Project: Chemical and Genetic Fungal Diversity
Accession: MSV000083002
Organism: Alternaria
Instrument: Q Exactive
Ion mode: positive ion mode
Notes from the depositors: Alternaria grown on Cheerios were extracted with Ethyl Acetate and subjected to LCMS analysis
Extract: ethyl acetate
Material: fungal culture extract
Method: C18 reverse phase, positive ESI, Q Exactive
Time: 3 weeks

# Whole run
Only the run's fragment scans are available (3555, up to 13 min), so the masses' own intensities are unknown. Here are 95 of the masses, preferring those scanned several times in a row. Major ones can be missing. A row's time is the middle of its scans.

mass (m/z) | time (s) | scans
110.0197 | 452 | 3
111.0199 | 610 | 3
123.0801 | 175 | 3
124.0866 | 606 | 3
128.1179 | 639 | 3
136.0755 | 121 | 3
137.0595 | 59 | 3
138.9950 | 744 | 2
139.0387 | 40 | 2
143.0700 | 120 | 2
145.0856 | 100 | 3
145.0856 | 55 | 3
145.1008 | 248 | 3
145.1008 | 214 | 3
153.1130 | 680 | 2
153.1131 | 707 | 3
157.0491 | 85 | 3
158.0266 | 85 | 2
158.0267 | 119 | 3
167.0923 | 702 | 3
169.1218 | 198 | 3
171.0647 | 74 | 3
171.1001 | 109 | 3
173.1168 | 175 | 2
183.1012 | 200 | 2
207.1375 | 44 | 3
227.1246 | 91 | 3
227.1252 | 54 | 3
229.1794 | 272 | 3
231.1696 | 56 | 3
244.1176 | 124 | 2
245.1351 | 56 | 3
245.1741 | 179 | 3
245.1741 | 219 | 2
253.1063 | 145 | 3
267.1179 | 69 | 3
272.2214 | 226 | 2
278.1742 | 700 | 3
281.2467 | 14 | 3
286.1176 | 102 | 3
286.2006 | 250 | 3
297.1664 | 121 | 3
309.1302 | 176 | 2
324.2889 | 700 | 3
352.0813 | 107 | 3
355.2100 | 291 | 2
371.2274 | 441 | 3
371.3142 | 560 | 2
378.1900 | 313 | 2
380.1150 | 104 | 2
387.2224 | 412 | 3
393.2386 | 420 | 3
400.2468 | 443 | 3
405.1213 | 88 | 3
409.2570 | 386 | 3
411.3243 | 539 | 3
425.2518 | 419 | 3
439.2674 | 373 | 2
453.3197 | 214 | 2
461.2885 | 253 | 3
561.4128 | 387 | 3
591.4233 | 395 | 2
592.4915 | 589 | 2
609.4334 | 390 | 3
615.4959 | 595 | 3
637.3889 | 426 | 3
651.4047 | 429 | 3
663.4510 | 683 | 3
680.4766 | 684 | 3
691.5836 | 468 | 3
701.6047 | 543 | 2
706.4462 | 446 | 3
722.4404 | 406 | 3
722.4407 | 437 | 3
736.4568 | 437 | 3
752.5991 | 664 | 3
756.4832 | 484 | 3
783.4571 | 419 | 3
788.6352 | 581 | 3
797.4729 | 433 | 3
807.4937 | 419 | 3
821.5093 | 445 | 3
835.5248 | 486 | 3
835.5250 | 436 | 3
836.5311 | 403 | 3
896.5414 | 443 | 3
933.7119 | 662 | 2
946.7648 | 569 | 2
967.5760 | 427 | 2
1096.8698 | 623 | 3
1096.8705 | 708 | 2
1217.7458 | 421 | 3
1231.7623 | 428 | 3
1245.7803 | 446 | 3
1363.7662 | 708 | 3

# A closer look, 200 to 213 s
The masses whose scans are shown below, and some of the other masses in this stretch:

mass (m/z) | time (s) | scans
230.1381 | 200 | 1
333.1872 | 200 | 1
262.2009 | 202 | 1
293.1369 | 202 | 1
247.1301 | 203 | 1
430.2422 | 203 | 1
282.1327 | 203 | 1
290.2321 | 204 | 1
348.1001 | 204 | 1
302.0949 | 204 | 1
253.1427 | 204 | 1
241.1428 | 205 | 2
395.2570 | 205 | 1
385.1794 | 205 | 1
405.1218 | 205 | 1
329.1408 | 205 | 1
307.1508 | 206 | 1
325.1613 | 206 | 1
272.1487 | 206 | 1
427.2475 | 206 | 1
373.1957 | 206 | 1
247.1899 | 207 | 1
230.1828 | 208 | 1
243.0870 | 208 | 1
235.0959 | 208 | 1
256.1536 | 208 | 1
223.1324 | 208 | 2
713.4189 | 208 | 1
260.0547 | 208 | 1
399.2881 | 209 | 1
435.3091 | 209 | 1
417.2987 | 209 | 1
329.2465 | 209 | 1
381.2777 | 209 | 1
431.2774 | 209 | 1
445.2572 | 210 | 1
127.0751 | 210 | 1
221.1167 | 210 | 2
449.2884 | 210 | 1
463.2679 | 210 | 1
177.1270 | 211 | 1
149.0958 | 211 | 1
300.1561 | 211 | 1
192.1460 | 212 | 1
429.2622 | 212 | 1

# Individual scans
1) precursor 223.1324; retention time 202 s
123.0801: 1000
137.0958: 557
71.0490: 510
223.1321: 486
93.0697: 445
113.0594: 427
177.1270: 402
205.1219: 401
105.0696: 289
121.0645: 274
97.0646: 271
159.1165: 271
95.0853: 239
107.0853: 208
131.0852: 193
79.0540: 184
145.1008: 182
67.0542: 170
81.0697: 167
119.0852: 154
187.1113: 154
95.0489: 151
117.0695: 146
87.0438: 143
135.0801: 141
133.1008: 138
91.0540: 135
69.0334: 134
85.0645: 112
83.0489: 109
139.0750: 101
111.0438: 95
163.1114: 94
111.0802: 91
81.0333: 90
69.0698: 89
Composition C13H19O3+; not identified further. Confidence 0.99.
Fragment ions: 67.0542: C5H7+ | 69.0334: C4H5O+ | 69.0698: C5H9+ | 71.0490: C4H7O+ | 79.0540: C6H7+ | 81.0333: C5H5O+ | 81.0697: C6H9+ | 83.0489: C5H7O+ | 85.0645: C5H9O+ | 87.0438: C4H7O2+ | 91.0540: C7H7+ | 93.0697: C7H9+ | 95.0489: C6H7O+ | 95.0853: C7H11+ | 97.0646: C6H9O+ | 105.0696: C8H9+ | 107.0853: C8H11+ | 111.0438: C6H7O2+ | 111.0802: C7H11O+ | 113.0594: C6H9O2+ | 117.0695: C9H9+ | 119.0852: C9H11+ | 121.0645: C8H9O+ | 123.0801: C8H11O+ | 131.0852: C10H11+ (C3H8O3 lost) | 133.1008: C10H13+ (C3H6O3 lost) | 135.0801: C9H11O+ (C4H8O2 lost) | 137.0958: C9H13O+ (C4H6O2 lost) | 139.0750: C8H11O2+ (C5H8O lost) | 145.1008: C11H13+ (C2H6O3 lost) | 159.1165: C12H15+ (CH2O2 + H2O lost) | 163.1114: C11H15O+ (C2H4O2 lost) | 177.1270: C12H17O+ (CH2O2 lost) | 187.1113: C13H15O+ (2 H2O lost) | 205.1219: C13H17O2+ (H2O lost) | 223.1321: C13H19O3+ (precursor)

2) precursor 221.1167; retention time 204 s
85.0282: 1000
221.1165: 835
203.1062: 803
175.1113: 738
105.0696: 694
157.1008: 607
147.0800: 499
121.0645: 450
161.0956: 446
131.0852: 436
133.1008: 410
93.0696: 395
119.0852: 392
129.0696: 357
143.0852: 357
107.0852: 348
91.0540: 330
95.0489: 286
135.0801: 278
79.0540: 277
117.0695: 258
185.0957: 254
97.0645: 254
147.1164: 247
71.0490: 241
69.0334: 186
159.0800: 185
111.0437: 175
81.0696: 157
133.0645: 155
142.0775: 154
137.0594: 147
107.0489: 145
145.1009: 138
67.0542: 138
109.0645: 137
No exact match. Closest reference: artemisinin, CC1CCC2C(C)C(=O)OC3OC4(C)CCC1C32OO4 ([M+H-H2O]+ 265.1434), shifted by -44.0262 (-C2H4O). Ion formula C13H17O3+. The scaffold is a hypothesis.
Fragment ions: 67.0542: C5H7+ | 71.0490: C4H7O+ | 79.0540: C6H7+ | 81.0696: C6H9+ | 91.0540: C7H7+ | 93.0696: C7H9+ | 95.0489: C6H7O+ | 97.0645: C6H9O+ | 105.0696: C8H9+ | 107.0489: C7H7O+ | 107.0852: C8H11+ | 109.0645: C7H9O+ | 117.0695: C9H9+ | 119.0852: C9H11+ | 121.0645: C8H9O+ | 129.0696: C10H9+ (C3H8O3 lost) | 131.0852: C10H11+ (C3H6O3 lost) | 133.0645: C9H9O+ (C4H8O2 lost) | 133.1008: C10H13+ (C3H4O3 lost) | 135.0801: C9H11O+ (C4H6O2 lost) | 143.0852: C11H11+ (C2H6O3 lost) | 145.1009: C11H13+ (C2H4O3 lost) | 147.0800: C10H11O+ (C3H6O2 lost) | 147.1164: C11H15+ (C2H2O3 lost) | 157.1008: C12H13+ (CH2O2 + H2O lost) | 159.0800: C11H11O+ (C2H6O2 lost) | 161.0956: C11H13O+ (C2H4O2 lost) | 175.1113: C12H15O+ (CH2O2 lost) | 185.0957: C13H13O+ (2 H2O lost) | 203.1062: C13H15O2+ (H2O lost) | 221.1165: C13H17O3+ (precursor)

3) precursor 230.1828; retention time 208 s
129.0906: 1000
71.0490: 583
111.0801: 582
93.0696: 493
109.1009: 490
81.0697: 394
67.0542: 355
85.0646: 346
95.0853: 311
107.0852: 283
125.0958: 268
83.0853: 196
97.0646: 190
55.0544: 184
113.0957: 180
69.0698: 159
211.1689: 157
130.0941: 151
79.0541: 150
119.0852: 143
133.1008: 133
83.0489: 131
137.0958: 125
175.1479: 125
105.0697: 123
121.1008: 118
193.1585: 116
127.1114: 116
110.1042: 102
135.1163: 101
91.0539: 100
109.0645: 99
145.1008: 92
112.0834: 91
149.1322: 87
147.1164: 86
Likely formula C13H24O3 ([M+H]+, ion C13H25O3+). The selected precursor is its M+1 isotope peak. Confidence 0.78.

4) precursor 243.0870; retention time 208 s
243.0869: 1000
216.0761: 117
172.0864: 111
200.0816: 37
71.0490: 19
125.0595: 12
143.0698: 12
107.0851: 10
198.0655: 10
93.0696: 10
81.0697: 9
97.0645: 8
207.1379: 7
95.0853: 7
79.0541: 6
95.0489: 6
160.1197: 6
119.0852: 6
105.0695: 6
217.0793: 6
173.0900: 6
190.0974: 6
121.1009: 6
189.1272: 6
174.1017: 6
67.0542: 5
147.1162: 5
[M+H]+ of C12H10N4O2: lumichrome, Cc1cc2nc3[nH]c(=O)[nH]c(=O)c3nc2cc1C. Confidence 0.90. Class: Pteridines and derivatives.
Fragment ions: 67.0542: C5H7+ | 71.0490: C4H7O+ | 79.0541: C6H7+ | 95.0489: C6H7O+ | 105.0695: C8H9+ | 119.0852: C9H11+ | 172.0864: C10H10N3+ (C2HNO2 lost) | 198.0655: C11H8N3O+ (CH3NO lost) | 200.0816: C11H10N3O+ (HNCO lost) | 216.0761: C11H10N3O2+ (HCN lost) | 243.0869: C12H11N4O2+ (precursor)
Ranked candidates for C12H10N4O2 [M+H]+: 0.90 lumichrome, Cc1cc2nc3[nH]c(=O)[nH]c(=O)c3nc2cc1C | 0.10 none of these

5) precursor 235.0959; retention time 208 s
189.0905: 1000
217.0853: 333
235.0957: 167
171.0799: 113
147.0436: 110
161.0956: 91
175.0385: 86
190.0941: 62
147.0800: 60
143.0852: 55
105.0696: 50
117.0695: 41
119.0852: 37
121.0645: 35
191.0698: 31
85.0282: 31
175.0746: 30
Likely formula C13H14O4 ([M+H]+, ion C13H15O4+). Confidence 0.92.
Fragment ions: 105.0696: C8H9+ | 117.0695: C9H9+ | 143.0852: C11H11+ (C2H4O4 lost) | 147.0436: C9H7O2+ (C4H8O2 lost) | 147.0800: C10H11O+ (C3H4O3 lost) | 161.0956: C11H13O+ (C2H2O3 lost) | 171.0799: C12H11O+ (CH2O2 + H2O lost) | 175.0385: C10H7O3+ (C3H8O lost) | 189.0905: C12H13O2+ (CH2O2 lost) | 217.0853: C13H13O3+ (H2O lost) | 235.0957: C13H15O4+ (precursor)
Ranked candidates for C13H14O4 [M+H]+: 0.06 CC=CC1=CC2=CC(=O)C(C)(O)C(O)=C2CO1 | 0.04 2-hydroxy-1-(5-hydroxy-2,2-dimethylchromen-6-yl)ethanone, CC1(C)C=Cc2c(ccc(C(=O)CO)c2O)O1 | 0.90 none of these

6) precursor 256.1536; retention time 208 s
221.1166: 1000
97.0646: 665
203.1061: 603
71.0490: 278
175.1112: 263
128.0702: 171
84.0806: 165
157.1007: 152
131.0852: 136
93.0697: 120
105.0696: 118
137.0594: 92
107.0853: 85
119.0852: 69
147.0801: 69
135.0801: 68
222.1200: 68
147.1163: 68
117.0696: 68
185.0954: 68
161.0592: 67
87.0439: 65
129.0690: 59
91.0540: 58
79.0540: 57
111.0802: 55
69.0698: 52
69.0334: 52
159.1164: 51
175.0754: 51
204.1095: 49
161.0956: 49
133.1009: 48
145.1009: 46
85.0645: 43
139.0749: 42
Likely formula C13H18O4 ([M+NH4]+, ion C13H22NO4+). Confidence 0.96.
Fragment ions: 69.0334: C4H5O+ | 69.0698: C5H9+ | 71.0490: C4H7O+ | 79.0540: C6H7+ | 85.0645: C5H9O+ | 87.0439: C4H7O2+ | 91.0540: C7H7+ | 93.0697: C7H9+ | 97.0646: C6H9O+ | 105.0696: C8H9+ | 107.0853: C8H11+ | 111.0802: C7H11O+ | 117.0696: C9H9+ | 119.0852: C9H11+ | 129.0690: C10H9+ | 131.0852: C10H11+ | 133.1009: C10H13+ | 135.0801: C9H11O+ | 137.0594: C8H9O2+ | 139.0749: C8H11O2+ | 145.1009: C11H13+ | 147.0801: C10H11O+ | 147.1163: C11H15+ | 157.1007: C12H13+ | 159.1164: C12H15+ | 161.0592: C10H9O2+ | 161.0956: C11H13O+ | 175.0754: C11H11O2+ | 175.1112: C12H15O+ | 185.0954: C13H13O+ | 203.1061: C13H15O2+ (2 H2O + NH3 lost) | 221.1166: C13H17O3+ (H2O + NH3 lost)

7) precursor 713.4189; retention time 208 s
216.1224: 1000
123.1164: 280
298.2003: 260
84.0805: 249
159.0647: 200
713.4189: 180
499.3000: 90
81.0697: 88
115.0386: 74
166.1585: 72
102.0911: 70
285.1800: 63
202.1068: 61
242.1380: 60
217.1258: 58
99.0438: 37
Best ion formula, uncertain: C36H61N2O12+. Confidence 0.67.
Fragment ions: 81.0697: C6H9+ | 84.0805: C5H10N+ | 102.0911: C5H12NO+ | 115.0386: C5H7O3+ | 123.1164: C9H15+ | 159.0647: C7H11O4+ | 166.1585: C11H20N+ | 202.1068: C9H16NO4+ | 216.1224: C10H18NO4+ | 242.1380: C12H20NO4+ | 285.1800: C14H25N2O4+ | 298.2003: C16H28NO4+ | 499.3000: C25H43N2O8+ | 713.4189: C36H61N2O12+ (precursor)

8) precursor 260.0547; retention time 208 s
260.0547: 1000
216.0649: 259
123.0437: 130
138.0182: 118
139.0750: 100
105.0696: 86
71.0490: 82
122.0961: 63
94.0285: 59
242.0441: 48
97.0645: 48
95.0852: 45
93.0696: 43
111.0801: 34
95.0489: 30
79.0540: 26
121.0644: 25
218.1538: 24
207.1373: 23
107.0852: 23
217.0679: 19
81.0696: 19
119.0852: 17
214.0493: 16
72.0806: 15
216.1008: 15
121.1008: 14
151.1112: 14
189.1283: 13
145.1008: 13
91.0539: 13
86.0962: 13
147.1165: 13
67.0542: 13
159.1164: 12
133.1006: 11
Precursor loses H2O to 242.0441, CO2 to 216.0649. Low-mass fragments fit 123.0437 C7H7O2+, 95.0489 C6H7O+, 94.0285 C5H4NO+, 91.0539 C7H7+, 79.0540 C6H7+, 72.0806 C4H10N+, 71.0490 C4H7O+. Formula: undetermined. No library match.

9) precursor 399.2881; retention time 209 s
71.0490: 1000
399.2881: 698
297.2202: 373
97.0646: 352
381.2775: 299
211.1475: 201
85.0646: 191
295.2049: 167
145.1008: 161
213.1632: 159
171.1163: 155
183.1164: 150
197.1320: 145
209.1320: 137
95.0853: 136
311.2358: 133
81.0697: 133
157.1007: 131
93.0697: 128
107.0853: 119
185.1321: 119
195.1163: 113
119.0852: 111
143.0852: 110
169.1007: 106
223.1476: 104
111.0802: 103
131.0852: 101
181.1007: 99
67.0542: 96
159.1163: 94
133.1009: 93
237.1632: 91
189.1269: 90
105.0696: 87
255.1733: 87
Composition C26H39O3+; not identified further. Confidence 0.99.
Fragment ions: 67.0542: C5H7+ | 71.0490: C4H7O+ | 81.0697: C6H9+ | 85.0646: C5H9O+ | 93.0697: C7H9+ | 95.0853: C7H11+ | 97.0646: C6H9O+ | 105.0696: C8H9+ | 107.0853: C8H11+ | 111.0802: C7H11O+ | 119.0852: C9H11+ | 131.0852: C10H11+ | 133.1009: C10H13+ | 143.0852: C11H11+ | 145.1008: C11H13+ | 157.1007: C12H13+ | 159.1163: C12H15+ | 169.1007: C13H13+ | 171.1163: C13H15+ | 181.1007: C14H13+ | 183.1164: C14H15+ | 185.1321: C14H17+ | 189.1269: C13H17O+ | 195.1163: C15H15+ | 197.1320: C15H17+ | 209.1320: C16H17+ | 211.1475: C16H19+ | 213.1632: C16H21+ | 223.1476: C17H19+ | 237.1632: C18H21+ | 255.1733: C18H23O+ | 295.2049: C21H27O+ | 297.2202: C21H29O+ | 311.2358: C22H31O+ (C4H8O2 lost) | 381.2775: C26H37O2+ (H2O lost) | 399.2881: C26H39O3+ (precursor)

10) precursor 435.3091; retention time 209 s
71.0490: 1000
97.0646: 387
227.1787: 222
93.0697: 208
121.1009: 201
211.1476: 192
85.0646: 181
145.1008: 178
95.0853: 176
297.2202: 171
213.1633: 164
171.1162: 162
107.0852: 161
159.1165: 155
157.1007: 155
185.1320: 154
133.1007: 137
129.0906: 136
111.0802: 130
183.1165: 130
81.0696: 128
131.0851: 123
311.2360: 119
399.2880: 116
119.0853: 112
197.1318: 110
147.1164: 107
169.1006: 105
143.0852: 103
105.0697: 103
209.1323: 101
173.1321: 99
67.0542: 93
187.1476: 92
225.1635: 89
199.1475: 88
Best ion formula, uncertain: C26H43O5+. Confidence 0.87.
Fragment ions: 67.0542: C5H7+ | 71.0490: C4H7O+ | 81.0696: C6H9+ | 85.0646: C5H9O+ | 93.0697: C7H9+ | 95.0853: C7H11+ | 97.0646: C6H9O+ | 105.0697: C8H9+ | 107.0852: C8H11+ | 111.0802: C7H11O+ | 119.0853: C9H11+ | 129.0906: C7H13O2+ | 131.0851: C10H11+ | 133.1007: C10H13+ | 143.0852: C11H11+ | 145.1008: C11H13+ | 147.1164: C11H15+ | 157.1007: C12H13+ | 159.1165: C12H15+ | 169.1006: C13H13+ | 171.1162: C13H15+ | 173.1321: C13H17+ | 183.1165: C14H15+ | 185.1320: C14H17+ | 187.1476: C14H19+ | 197.1318: C15H17+ | 199.1475: C15H19+ | 209.1323: C16H17+ | 211.1476: C16H19+ | 213.1633: C16H21+ | 225.1635: C17H21+ | 227.1787: C17H23+ | 399.2880: C26H39O3+ (2 H2O lost)

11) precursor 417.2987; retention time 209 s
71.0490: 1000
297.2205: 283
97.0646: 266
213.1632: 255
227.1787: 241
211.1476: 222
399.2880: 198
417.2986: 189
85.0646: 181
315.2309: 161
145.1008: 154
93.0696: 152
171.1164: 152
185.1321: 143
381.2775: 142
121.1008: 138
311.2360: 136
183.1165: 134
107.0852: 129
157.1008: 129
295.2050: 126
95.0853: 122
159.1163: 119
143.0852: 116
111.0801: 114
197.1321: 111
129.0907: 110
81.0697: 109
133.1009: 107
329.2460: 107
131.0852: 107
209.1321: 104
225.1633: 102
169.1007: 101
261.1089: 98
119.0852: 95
Composition C26H41O4+; not identified further. Confidence 0.96.
Fragment ions: 71.0490: C4H7O+ | 81.0697: C6H9+ | 85.0646: C5H9O+ | 93.0696: C7H9+ | 95.0853: C7H11+ | 97.0646: C6H9O+ | 107.0852: C8H11+ | 111.0801: C7H11O+ | 119.0852: C9H11+ | 129.0907: C7H13O2+ | 131.0852: C10H11+ | 133.1009: C10H13+ | 143.0852: C11H11+ | 145.1008: C11H13+ | 157.1008: C12H13+ | 159.1163: C12H15+ | 169.1007: C13H13+ | 171.1164: C13H15+ | 183.1165: C14H15+ | 185.1321: C14H17+ | 197.1321: C15H17+ | 209.1321: C16H17+ | 211.1476: C16H19+ | 213.1632: C16H21+ | 225.1633: C17H21+ | 227.1787: C17H23+ | 297.2205: C21H29O+ | 311.2360: C22H31O+ | 315.2309: C21H31O2+ | 329.2460: C22H33O2+ (C4H8O2 lost) | 381.2775: C26H37O2+ (2 H2O lost) | 399.2880: C26H39O3+ (H2O lost) | 417.2986: C26H41O4+ (precursor)

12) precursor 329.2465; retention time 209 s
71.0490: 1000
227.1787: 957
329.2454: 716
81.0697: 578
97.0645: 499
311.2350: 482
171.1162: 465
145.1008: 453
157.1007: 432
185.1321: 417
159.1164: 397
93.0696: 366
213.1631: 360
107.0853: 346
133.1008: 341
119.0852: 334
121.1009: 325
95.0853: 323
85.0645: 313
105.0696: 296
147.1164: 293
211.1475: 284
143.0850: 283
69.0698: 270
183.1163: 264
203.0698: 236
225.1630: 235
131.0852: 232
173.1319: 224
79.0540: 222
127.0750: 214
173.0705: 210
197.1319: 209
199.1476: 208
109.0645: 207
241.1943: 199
Best ion formula, uncertain: C22H33O2+. Possibly formed in the source. Confidence 0.73.
Fragment ions: 69.0698: C5H9+ | 71.0490: C4H7O+ | 79.0540: C6H7+ | 81.0697: C6H9+ | 85.0645: C5H9O+ | 93.0696: C7H9+ | 95.0853: C7H11+ | 97.0645: C6H9O+ | 105.0696: C8H9+ | 107.0853: C8H11+ | 109.0645: C7H9O+ | 119.0852: C9H11+ | 127.0750: C7H11O2+ | 131.0852: C10H11+ | 133.1008: C10H13+ | 143.0850: C11H11+ | 145.1008: C11H13+ | 147.1164: C11H15+ | 157.1007: C12H13+ | 159.1164: C12H15+ | 171.1162: C13H15+ | 173.1319: C13H17+ | 183.1163: C14H15+ | 185.1321: C14H17+ | 197.1319: C15H17+ | 199.1476: C15H19+ | 211.1475: C16H19+ | 213.1631: C16H21+ | 225.1630: C17H21+ | 227.1787: C17H23+ | 241.1943: C18H25+ (C4H8O2 lost) | 311.2350: C22H31O+ (H2O lost) | 329.2454: C22H33O2+ (precursor)

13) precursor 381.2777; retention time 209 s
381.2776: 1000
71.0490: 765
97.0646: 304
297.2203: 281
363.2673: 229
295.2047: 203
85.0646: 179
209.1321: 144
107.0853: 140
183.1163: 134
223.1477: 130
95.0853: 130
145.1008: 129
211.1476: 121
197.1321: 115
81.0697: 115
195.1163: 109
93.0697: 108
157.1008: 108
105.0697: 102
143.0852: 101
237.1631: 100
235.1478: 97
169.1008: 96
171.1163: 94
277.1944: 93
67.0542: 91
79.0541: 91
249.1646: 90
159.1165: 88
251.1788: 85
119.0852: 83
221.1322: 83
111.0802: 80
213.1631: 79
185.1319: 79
Composition C26H37O2+; not identified further. Confidence 0.97.
Fragment ions: 67.0542: C5H7+ | 71.0490: C4H7O+ | 79.0541: C6H7+ | 81.0697: C6H9+ | 85.0646: C5H9O+ | 93.0697: C7H9+ | 95.0853: C7H11+ | 97.0646: C6H9O+ | 105.0697: C8H9+ | 107.0853: C8H11+ | 111.0802: C7H11O+ | 119.0852: C9H11+ | 143.0852: C11H11+ | 145.1008: C11H13+ | 157.1008: C12H13+ | 159.1165: C12H15+ | 169.1008: C13H13+ | 171.1163: C13H15+ | 183.1163: C14H15+ | 185.1319: C14H17+ | 195.1163: C15H15+ | 197.1321: C15H17+ | 209.1321: C16H17+ | 211.1476: C16H19+ | 213.1631: C16H21+ | 221.1322: C17H17+ | 223.1477: C17H19+ | 235.1478: C18H19+ | 237.1631: C18H21+ | 251.1788: C19H23+ | 277.1944: C21H25+ | 295.2047: C21H27O+ (C5H10O lost) | 297.2203: C21H29O+ (C5H8O lost) | 363.2673: C26H35O+ (H2O lost) | 381.2776: C26H37O2+ (precursor)

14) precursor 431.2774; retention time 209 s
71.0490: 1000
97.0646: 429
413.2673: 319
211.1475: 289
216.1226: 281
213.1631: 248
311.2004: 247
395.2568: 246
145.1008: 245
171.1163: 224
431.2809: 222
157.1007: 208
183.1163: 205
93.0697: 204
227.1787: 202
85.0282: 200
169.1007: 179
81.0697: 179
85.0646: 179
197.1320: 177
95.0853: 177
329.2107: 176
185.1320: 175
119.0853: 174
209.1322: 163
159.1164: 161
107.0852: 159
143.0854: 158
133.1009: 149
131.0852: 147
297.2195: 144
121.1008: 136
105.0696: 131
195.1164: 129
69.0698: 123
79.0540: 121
Composition C26H39O5+; not identified further. Confidence 0.98.
Fragment ions: 69.0698: C5H9+ | 71.0490: C4H7O+ | 79.0540: C6H7+ | 81.0697: C6H9+ | 85.0282: C4H5O2+ | 85.0646: C5H9O+ | 93.0697: C7H9+ | 95.0853: C7H11+ | 97.0646: C6H9O+ | 105.0696: C8H9+ | 107.0852: C8H11+ | 119.0853: C9H11+ | 131.0852: C10H11+ | 133.1009: C10H13+ | 143.0854: C11H11+ | 145.1008: C11H13+ | 157.1007: C12H13+ | 159.1164: C12H15+ | 169.1007: C13H13+ | 171.1163: C13H15+ | 183.1163: C14H15+ | 185.1320: C14H17+ | 195.1164: C15H15+ | 197.1320: C15H17+ | 209.1322: C16H17+ | 211.1475: C16H19+ | 213.1631: C16H21+ | 227.1787: C17H23+ | 297.2195: C21H29O+ | 311.2004: C21H27O2+ | 329.2107: C21H29O3+ | 395.2568: C26H35O3+ (2 H2O lost) | 413.2673: C26H37O4+ (H2O lost) | 431.2809: C26H39O5+ (precursor)

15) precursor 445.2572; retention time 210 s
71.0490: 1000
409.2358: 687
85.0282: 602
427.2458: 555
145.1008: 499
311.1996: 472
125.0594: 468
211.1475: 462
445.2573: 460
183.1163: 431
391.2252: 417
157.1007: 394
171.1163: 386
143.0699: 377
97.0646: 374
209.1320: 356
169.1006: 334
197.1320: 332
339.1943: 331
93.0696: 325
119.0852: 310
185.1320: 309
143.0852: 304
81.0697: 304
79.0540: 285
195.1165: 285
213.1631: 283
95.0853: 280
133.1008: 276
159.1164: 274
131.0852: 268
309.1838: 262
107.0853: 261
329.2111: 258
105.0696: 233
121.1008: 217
Composition C26H37O6+; not identified further. Confidence 1.00.
Fragment ions: 71.0490: C4H7O+ | 79.0540: C6H7+ | 81.0697: C6H9+ | 85.0282: C4H5O2+ | 93.0696: C7H9+ | 95.0853: C7H11+ | 97.0646: C6H9O+ | 105.0696: C8H9+ | 107.0853: C8H11+ | 119.0852: C9H11+ | 125.0594: C7H9O2+ | 131.0852: C10H11+ | 133.1008: C10H13+ | 143.0699: C7H11O3+ | 143.0852: C11H11+ | 145.1008: C11H13+ | 157.1007: C12H13+ | 159.1164: C12H15+ | 169.1006: C13H13+ | 171.1163: C13H15+ | 183.1163: C14H15+ | 185.1320: C14H17+ | 195.1165: C15H15+ | 197.1320: C15H17+ | 209.1320: C16H17+ | 211.1475: C16H19+ | 213.1631: C16H21+ | 309.1838: C21H25O2+ | 311.1996: C21H27O2+ | 329.2111: C21H29O3+ | 339.1943: C22H27O3+ | 391.2252: C26H31O3+ (3 H2O lost) | 409.2358: C26H33O4+ (2 H2O lost) | 427.2458: C26H35O5+ (H2O lost) | 445.2573: C26H37O6+ (precursor)

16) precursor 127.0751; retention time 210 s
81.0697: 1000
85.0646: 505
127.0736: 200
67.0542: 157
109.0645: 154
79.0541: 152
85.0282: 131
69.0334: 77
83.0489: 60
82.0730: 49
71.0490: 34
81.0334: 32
Composition C7H11O2+; not identified further. Confidence 1.00.
Fragment ions: 67.0542: C5H7+ (C2H4O2 lost) | 69.0334: C4H5O+ (C3H6O lost) | 79.0541: C6H7+ (CH4O2 lost) | 81.0697: C6H9+ (CH2O2 lost) | 83.0489: C5H7O+ (C2H4O lost) | 85.0282: C4H5O2+ (C3H6 lost) | 85.0646: C5H9O+ (C2H2O lost) | 109.0645: C7H9O+ (H2O lost) | 127.0736: C7H11O2+ (precursor)

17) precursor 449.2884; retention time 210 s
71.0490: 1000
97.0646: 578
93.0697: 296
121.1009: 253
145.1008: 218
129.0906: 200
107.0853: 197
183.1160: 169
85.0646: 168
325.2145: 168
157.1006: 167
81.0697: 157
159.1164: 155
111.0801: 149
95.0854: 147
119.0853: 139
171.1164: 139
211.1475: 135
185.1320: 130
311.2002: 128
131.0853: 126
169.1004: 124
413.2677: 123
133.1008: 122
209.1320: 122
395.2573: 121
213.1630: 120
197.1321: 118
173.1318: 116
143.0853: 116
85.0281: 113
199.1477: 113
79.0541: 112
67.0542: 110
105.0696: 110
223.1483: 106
Best ion formula, uncertain: C26H41O6+. Confidence 0.89.
Fragment ions: 67.0542: C5H7+ | 71.0490: C4H7O+ | 79.0541: C6H7+ | 81.0697: C6H9+ | 85.0281: C4H5O2+ | 85.0646: C5H9O+ | 93.0697: C7H9+ | 95.0854: C7H11+ | 97.0646: C6H9O+ | 105.0696: C8H9+ | 107.0853: C8H11+ | 111.0801: C7H11O+ | 119.0853: C9H11+ | 129.0906: C7H13O2+ | 131.0853: C10H11+ | 133.1008: C10H13+ | 143.0853: C11H11+ | 145.1008: C11H13+ | 157.1006: C12H13+ | 159.1164: C12H15+ | 169.1004: C13H13+ | 171.1164: C13H15+ | 173.1318: C13H17+ | 183.1160: C14H15+ | 185.1320: C14H17+ | 197.1321: C15H17+ | 199.1477: C15H19+ | 209.1320: C16H17+ | 211.1475: C16H19+ | 213.1630: C16H21+ | 223.1483: C17H19+ | 395.2573: C26H35O3+ (3 H2O lost) | 413.2677: C26H37O4+ (2 H2O lost)

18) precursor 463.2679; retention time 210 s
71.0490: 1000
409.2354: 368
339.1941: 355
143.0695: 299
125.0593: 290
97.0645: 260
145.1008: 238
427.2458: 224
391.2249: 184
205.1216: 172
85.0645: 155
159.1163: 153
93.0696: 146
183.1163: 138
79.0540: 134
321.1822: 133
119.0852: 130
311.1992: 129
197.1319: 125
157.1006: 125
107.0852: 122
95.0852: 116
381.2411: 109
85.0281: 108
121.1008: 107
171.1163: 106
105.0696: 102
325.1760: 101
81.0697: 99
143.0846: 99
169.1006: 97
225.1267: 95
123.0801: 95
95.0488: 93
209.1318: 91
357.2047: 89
Best ion formula, uncertain: C26H39O7+. Confidence 0.80.
Fragment ions: 71.0490: C4H7O+ | 79.0540: C6H7+ | 81.0697: C6H9+ | 85.0281: C4H5O2+ | 85.0645: C5H9O+ | 93.0696: C7H9+ | 95.0488: C6H7O+ | 95.0852: C7H11+ | 97.0645: C6H9O+ | 105.0696: C8H9+ | 107.0852: C8H11+ | 119.0852: C9H11+ | 123.0801: C8H11O+ | 125.0593: C7H9O2+ | 143.0695: C7H11O3+ | 143.0846: C11H11+ | 145.1008: C11H13+ | 157.1006: C12H13+ | 159.1163: C12H15+ | 169.1006: C13H13+ | 171.1163: C13H15+ | 183.1163: C14H15+ | 197.1319: C15H17+ | 205.1216: C13H17O2+ | 209.1318: C16H17+ | 225.1267: C16H17O+ | 311.1992: C21H27O2+ | 357.2047: C22H29O4+ | 381.2411: C25H33O3+ | 391.2249: C26H31O3+ | 409.2354: C26H33O4+ (3 H2O lost) | 427.2458: C26H35O5+ (2 H2O lost)

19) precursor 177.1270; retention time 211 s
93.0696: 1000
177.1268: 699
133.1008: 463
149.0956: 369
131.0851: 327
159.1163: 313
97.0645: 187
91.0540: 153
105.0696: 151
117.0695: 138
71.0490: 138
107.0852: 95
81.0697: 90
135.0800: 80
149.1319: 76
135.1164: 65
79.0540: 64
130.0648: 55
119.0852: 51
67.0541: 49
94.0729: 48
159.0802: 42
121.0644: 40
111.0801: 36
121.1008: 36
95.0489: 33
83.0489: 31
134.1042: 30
Composition C12H17O+; not identified further. Confidence 1.00.
Fragment ions: 67.0541: C5H7+ | 71.0490: C4H7O+ | 79.0540: C6H7+ (C6H10O lost) | 81.0697: C6H9+ (C6H8O lost) | 91.0540: C7H7+ (C5H10O lost) | 93.0696: C7H9+ (C5H8O lost) | 97.0645: C6H9O+ (C6H8 lost) | 105.0696: C8H9+ (C4H8O lost) | 107.0852: C8H11+ (C4H6O lost) | 117.0695: C9H9+ (C3H8O lost) | 119.0852: C9H11+ (C3H6O lost) | 131.0851: C10H11+ (C2H6O lost) | 133.1008: C10H13+ (C2H4O lost) | 135.0800: C9H11O+ (C3H6 lost) | 135.1164: C10H15+ (C2H2O lost) | 149.0956: C10H13O+ (C2H4 lost) | 149.1319: C11H17+ (CO lost) | 159.1163: C12H15+ (H2O lost) | 177.1268: C12H17O+ (precursor)

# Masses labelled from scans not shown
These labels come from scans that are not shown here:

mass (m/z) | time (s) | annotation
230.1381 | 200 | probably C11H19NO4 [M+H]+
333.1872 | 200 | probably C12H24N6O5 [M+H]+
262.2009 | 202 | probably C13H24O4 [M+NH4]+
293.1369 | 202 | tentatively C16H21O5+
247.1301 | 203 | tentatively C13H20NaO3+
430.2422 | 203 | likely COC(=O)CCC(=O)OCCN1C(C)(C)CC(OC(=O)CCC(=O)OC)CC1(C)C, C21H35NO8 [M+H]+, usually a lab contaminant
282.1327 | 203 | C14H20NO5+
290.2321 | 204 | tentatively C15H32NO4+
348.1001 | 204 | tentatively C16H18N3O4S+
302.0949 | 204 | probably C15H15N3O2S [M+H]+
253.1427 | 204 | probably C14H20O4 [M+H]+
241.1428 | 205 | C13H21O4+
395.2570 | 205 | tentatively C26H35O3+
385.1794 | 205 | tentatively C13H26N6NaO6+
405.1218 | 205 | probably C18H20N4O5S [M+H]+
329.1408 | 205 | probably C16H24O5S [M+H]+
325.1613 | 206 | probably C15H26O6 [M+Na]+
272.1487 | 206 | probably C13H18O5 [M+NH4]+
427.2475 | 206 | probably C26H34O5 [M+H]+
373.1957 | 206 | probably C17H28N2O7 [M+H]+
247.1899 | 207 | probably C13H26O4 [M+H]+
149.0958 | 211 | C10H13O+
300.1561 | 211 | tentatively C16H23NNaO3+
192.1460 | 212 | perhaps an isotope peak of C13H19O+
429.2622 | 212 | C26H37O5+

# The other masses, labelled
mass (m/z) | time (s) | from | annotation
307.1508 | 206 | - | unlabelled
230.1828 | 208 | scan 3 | perhaps an isotope peak of C13H25O3+
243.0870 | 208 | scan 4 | lumichrome, C12H10N4O2 [M+H]+
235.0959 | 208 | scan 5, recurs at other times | probably C13H14O4 [M+H]+ (perhaps background, or a peak's tail)
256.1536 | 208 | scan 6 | probably C13H18O4 [M+NH4]+
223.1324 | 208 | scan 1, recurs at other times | C13H19O3+ (perhaps background, or a peak's tail)
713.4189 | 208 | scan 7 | tentatively C36H61N2O12+
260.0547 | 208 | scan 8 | unlabelled
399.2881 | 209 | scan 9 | C26H39O3+
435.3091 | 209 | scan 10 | tentatively C26H43O5+
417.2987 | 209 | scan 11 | C26H41O4+
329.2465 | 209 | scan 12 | tentatively C22H33O2+
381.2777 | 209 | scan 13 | C26H37O2+
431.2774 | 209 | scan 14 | C26H39O5+
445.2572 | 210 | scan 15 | C26H37O6+
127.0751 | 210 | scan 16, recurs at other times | C7H11O2+ (perhaps background, or a peak's tail)
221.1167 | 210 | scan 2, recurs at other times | C13H17O3+ (perhaps background, or a peak's tail)
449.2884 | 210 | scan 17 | tentatively C26H41O6+
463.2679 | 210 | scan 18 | tentatively C26H39O7+
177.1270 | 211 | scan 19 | C12H17O+